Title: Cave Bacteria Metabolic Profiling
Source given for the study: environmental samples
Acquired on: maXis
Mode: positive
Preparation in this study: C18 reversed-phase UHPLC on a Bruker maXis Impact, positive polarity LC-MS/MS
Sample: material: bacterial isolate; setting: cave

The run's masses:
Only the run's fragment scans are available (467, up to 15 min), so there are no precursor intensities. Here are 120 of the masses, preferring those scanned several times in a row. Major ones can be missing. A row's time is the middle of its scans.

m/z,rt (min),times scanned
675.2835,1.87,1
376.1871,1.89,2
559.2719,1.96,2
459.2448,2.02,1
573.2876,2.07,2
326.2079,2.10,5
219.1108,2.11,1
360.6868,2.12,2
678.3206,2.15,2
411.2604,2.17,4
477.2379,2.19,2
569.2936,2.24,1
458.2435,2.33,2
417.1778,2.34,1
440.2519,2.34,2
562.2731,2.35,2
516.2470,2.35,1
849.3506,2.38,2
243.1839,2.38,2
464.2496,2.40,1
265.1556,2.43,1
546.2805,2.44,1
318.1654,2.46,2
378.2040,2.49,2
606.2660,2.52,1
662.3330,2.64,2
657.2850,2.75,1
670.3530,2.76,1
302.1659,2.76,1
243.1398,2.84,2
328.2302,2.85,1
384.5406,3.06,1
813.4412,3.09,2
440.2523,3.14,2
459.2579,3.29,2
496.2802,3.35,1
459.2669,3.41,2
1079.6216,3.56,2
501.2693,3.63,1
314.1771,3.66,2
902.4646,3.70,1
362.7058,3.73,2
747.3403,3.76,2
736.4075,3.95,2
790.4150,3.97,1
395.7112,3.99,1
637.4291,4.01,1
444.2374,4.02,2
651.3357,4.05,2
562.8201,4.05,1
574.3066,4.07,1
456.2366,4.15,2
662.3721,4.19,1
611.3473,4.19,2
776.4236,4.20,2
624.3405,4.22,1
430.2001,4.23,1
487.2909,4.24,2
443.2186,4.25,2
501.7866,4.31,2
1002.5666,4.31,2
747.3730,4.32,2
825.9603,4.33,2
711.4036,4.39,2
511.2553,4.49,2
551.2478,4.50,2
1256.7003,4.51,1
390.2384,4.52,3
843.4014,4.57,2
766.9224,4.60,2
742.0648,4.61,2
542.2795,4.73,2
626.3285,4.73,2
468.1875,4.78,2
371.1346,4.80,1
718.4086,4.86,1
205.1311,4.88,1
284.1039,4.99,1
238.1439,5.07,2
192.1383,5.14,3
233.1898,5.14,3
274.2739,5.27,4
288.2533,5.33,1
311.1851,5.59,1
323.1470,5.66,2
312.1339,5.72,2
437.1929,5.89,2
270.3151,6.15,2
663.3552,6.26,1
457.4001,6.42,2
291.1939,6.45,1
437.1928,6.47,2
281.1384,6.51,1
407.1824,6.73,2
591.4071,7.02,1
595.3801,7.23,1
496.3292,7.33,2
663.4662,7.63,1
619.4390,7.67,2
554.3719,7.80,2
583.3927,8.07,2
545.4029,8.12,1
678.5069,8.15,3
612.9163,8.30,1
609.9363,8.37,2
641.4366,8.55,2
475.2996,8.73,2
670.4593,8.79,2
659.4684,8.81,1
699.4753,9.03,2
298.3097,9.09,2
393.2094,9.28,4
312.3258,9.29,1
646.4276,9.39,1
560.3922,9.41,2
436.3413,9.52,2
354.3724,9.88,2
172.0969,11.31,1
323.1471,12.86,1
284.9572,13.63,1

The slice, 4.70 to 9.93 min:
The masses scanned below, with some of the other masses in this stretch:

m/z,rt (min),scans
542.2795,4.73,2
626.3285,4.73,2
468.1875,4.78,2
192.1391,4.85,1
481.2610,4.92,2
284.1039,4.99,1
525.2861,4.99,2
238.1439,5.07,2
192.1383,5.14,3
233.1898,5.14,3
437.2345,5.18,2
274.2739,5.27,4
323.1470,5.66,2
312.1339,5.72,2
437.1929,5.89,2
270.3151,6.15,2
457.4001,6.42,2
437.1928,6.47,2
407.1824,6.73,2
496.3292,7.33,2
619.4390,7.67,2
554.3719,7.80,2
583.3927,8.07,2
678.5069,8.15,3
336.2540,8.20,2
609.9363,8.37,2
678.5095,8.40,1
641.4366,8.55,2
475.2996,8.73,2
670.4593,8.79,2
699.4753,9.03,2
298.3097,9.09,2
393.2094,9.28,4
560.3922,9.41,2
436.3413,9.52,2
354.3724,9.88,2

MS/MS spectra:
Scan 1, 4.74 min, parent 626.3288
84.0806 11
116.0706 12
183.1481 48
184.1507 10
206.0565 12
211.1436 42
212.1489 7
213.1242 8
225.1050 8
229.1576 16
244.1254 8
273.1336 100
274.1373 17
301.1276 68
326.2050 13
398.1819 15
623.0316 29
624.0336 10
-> Ion C31H44N7O7+, likely [M+H]+ of C31H43N7O7; structure open.
Peak assignments: m/z 84.0806 C5H10N+ | m/z 116.0706 C5H10NO2+ | m/z 206.0565 C9H8N3O3+ | m/z 211.1436 C11H19N2O2+ | m/z 213.1242 C10H17N2O3+ | m/z 225.1050 C14H13N2O+ | m/z 229.1576 C16H21O+ | m/z 244.1254 C5H18N5O6+

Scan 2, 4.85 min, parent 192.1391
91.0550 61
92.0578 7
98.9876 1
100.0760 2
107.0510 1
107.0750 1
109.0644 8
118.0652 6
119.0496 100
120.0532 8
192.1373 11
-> Ion formula C12H18NO+; adduct and structure open.
Peak assignments: m/z 91.0550 C7H7+ (loss of C5H11NO) | m/z 109.0644 C7H9O+ (loss of C5H9N) | m/z 118.0652 C8H8N+ (loss of C4H10O) | m/z 119.0496 C8H7O+ (loss of C4H11N) | m/z 192.1373 C12H18NO+ precursor

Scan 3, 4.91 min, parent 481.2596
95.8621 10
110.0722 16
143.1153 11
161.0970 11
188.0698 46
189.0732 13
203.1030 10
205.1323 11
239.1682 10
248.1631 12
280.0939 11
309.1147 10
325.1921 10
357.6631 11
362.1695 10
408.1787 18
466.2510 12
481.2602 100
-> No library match. No confident formula.

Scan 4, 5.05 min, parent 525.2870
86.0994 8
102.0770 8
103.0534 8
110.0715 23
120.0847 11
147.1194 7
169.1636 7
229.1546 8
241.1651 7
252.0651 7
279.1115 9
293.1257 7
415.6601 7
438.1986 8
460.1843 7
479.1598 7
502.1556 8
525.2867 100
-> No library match. No confident formula.

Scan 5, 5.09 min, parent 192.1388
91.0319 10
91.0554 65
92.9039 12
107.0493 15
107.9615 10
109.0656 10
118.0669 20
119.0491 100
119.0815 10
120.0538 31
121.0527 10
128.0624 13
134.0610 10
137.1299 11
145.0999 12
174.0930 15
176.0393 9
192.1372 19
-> Ion C12H18NO+, likely [M+H]+ of C12H17NO; structure open.
Peak assignments: m/z 91.0554 C7H7+ (loss of C5H11NO) | m/z 107.0493 C7H7O+ (loss of C5H11N) | m/z 109.0656 C7H9O+ (loss of C5H9N) | m/z 118.0669 C8H8N+ (loss of C4H10O) | m/z 119.0491 C8H7O+ (loss of C4H11N) | m/z 134.0610 C8H8NO+ (loss of C4H10) | m/z 145.0999 C11H13+ (loss of CH5NO) | m/z 192.1372 C12H18NO+ precursor
Structure candidates for C12H17NO [M+H]+, most likely first: DEET, CCN(CC)C(=O)c1cccc(C)c1, p=0.34 | N,N-diethyl-2-methylbenzamide, CCN(CC)C(=O)c1ccccc1C, p=0.03 | something else, p=0.63

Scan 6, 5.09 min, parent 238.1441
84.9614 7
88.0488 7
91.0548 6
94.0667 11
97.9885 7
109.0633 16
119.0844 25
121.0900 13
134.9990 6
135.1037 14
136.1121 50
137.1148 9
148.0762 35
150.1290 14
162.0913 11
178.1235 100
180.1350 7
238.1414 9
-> Ion C13H20NO3+, likely [M+H]+ of C13H19NO3; structure open.
Peak assignments: m/z 91.0548 C7H7+ (loss of C6H13NO3) | m/z 94.0667 C6H8N+ (loss of C7H12O3) | m/z 97.9885 C3NO3+ (loss of C10H20) | m/z 109.0633 C7H9O+ (loss of C6H11NO2) | m/z 119.0844 C9H11+ (loss of C4H9NO3) | m/z 136.1121 C9H14N+ (loss of C4H6O3) | m/z 148.0762 C9H10NO+ (loss of C4H10O2) | m/z 150.1290 C10H16N+ (loss of C3H4O3) | m/z 162.0913 C10H12NO+ (loss of C3H8O2) | m/z 178.1235 C11H16NO+ (loss of C2H4O2) | m/z 238.1414 C13H20NO3+ precursor

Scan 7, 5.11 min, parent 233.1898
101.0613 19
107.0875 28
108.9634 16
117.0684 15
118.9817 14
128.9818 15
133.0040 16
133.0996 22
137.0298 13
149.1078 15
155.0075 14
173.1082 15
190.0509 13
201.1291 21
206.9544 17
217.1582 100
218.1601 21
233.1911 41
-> Ion formula probably C16H25O+. Much of the strong signal is not assigned to this ion.

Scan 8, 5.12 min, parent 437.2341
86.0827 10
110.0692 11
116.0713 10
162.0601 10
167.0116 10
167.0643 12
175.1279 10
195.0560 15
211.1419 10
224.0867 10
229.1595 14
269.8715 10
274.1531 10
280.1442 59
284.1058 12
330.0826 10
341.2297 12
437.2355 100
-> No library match. No confident formula. Low-mass fragments fit 116.0713 C5H10NO2+.

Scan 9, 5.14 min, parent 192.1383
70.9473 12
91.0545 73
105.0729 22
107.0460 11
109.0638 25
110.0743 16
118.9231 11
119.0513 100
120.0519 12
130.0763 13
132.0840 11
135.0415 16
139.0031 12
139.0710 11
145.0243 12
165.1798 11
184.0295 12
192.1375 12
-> Ion C12H18NO+, likely [M+H]+ of C12H17NO; structure open. Much of the strong signal is not assigned to this ion.

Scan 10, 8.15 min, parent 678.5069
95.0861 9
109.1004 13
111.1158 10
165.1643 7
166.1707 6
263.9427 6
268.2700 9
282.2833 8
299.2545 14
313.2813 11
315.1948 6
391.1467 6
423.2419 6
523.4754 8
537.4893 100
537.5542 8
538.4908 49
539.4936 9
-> Fragments are those of a phosphatidylethanolamine. Mass fits PE 31:0, C36H72NO8P, as [M+H]+.
Peak assignments: m/z 95.0861 C7H11+ | m/z 109.1004 C8H13+ | m/z 111.1158 C8H15+ | m/z 165.1643 C12H21+ | m/z 523.4754 C33H63O4+ (loss of C3H10NO4P) | m/z 537.4893 C34H65O4+ (loss of C2H8NO4P)

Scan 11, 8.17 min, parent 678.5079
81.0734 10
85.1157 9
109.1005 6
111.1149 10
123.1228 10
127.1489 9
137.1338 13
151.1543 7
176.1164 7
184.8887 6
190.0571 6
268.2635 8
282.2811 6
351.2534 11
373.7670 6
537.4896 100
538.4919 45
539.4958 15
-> [M+H]+ of PE 31:0, C36H72NO8P (rule-based lipid annotation).
Peak assignments: m/z 109.1005 C8H13+ | m/z 127.1489 C9H19+ | m/z 137.1338 C10H17+ | m/z 268.2635 C17H34NO+ | m/z 282.2811 C18H36NO+ | m/z 351.2534 C21H35O4+ | m/z 537.4896 C34H65O4+ (loss of C2H8NO4P)

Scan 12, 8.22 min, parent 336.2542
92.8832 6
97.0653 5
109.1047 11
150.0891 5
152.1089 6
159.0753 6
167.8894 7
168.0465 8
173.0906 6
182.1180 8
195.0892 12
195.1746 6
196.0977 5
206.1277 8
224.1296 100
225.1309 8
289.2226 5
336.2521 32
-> Ion formula C20H34NO3+; adduct and structure open.
Peak assignments: m/z 97.0653 C6H9O+ | m/z 152.1089 C9H14NO+ (loss of C11H20O2) | m/z 182.1180 C10H16NO2+ (loss of C10H18O) | m/z 195.1746 C13H23O+ (loss of C7H11NO2) | m/z 196.0977 C10H14NO3+ (loss of C10H20) | m/z 224.1296 C12H18NO3+ (loss of C8H16) | m/z 336.2521 C20H34NO3+ precursor

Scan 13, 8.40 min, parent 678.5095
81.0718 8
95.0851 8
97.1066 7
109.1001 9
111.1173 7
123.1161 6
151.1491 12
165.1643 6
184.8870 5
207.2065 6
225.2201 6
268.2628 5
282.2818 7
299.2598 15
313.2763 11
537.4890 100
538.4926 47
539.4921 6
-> Fragments are those of a phosphatidylethanolamine. Mass fits PE 31:0, C36H72NO8P, as [M+H]+.
Peak assignments: m/z 81.0718 C6H9+ | m/z 95.0851 C7H11+ | m/z 109.1001 C8H13+ | m/z 111.1173 C8H15+ | m/z 123.1161 C9H15+ | m/z 151.1491 C11H19+ | m/z 165.1643 C12H21+ | m/z 225.2201 C15H29O+ | m/z 268.2628 C17H34NO+ | m/z 282.2818 C18H36NO+ | m/z 299.2598 C18H35O3+ | m/z 537.4890 C34H65O4+ (loss of C2H8NO4P)

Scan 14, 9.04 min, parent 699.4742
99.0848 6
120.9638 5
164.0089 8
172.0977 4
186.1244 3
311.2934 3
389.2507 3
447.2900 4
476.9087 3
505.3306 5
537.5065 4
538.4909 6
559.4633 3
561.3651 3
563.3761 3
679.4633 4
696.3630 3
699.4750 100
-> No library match. No confident formula. Precursor loses HF to 679.4633.

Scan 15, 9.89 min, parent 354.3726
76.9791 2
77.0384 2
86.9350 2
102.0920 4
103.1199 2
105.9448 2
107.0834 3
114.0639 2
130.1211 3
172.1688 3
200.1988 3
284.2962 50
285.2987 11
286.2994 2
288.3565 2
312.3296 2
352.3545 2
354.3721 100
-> Ion C23H48NO+, likely [M+H]+ of C23H47NO; structure open.
Peak assignments: m/z 102.0920 C5H12NO+ | m/z 130.1211 C7H16NO+ | m/z 172.1688 C10H22NO+ (loss of C13H26) | m/z 200.1988 C12H26NO+ (loss of C11H22) | m/z 284.2962 C18H38NO+ (loss of C5H10) | m/z 312.3296 C20H42NO+ (loss of C3H6) | m/z 354.3721 C23H48NO+ precursor
Structure candidates for C23H47NO [M+H]+, most likely first: amylamine-C18:0, CCCCCCCCCCCCCCCCCC(=O)NCCCCC, p=0.14 | N-(3-methylbutyl)octadecanamide, CCCCCCCCCCCCCCCCCC(=O)NCCC(C)C, p=0.10 | N-undecyldodecanamide, CCCCCCCCCCCNC(=O)CCCCCCCCCCC, p=0.04 | something else, p=0.72

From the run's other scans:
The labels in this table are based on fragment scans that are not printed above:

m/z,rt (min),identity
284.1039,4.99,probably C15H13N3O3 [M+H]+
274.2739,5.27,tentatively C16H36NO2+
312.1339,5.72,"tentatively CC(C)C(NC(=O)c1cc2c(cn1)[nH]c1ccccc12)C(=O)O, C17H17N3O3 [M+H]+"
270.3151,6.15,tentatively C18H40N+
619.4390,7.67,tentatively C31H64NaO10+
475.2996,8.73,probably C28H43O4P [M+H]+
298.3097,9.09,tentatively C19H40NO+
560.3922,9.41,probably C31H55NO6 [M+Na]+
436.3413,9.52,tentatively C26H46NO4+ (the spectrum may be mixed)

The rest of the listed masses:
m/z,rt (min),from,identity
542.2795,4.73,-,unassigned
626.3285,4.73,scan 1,probably C31H43N7O7 [M+H]+
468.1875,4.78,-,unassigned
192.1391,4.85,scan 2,C12H18NO+
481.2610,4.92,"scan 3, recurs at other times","unassigned (perhaps background, or a peak's tail)"
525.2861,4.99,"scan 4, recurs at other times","unassigned (perhaps background, or a peak's tail)"
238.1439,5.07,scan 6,probably C13H19NO3 [M+H]+
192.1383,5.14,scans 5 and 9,probably C12H17NO [M+H]+
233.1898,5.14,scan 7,tentatively C16H25O+ (the spectrum may be mixed)
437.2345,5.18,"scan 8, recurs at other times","unassigned (perhaps background, or a peak's tail)"
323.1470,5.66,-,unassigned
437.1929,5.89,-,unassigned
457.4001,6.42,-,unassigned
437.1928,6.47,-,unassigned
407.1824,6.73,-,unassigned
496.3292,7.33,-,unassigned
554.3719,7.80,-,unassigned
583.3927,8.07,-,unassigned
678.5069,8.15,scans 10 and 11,"PE 31:0, C36H72NO8P [M+H]+"
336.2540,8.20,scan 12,C20H34NO3+
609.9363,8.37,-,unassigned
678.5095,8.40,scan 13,"PE 31:0, C36H72NO8P [M+H]+"
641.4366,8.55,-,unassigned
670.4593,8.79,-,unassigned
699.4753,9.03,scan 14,unassigned
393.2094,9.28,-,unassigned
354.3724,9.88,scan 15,probably C23H47NO [M+H]+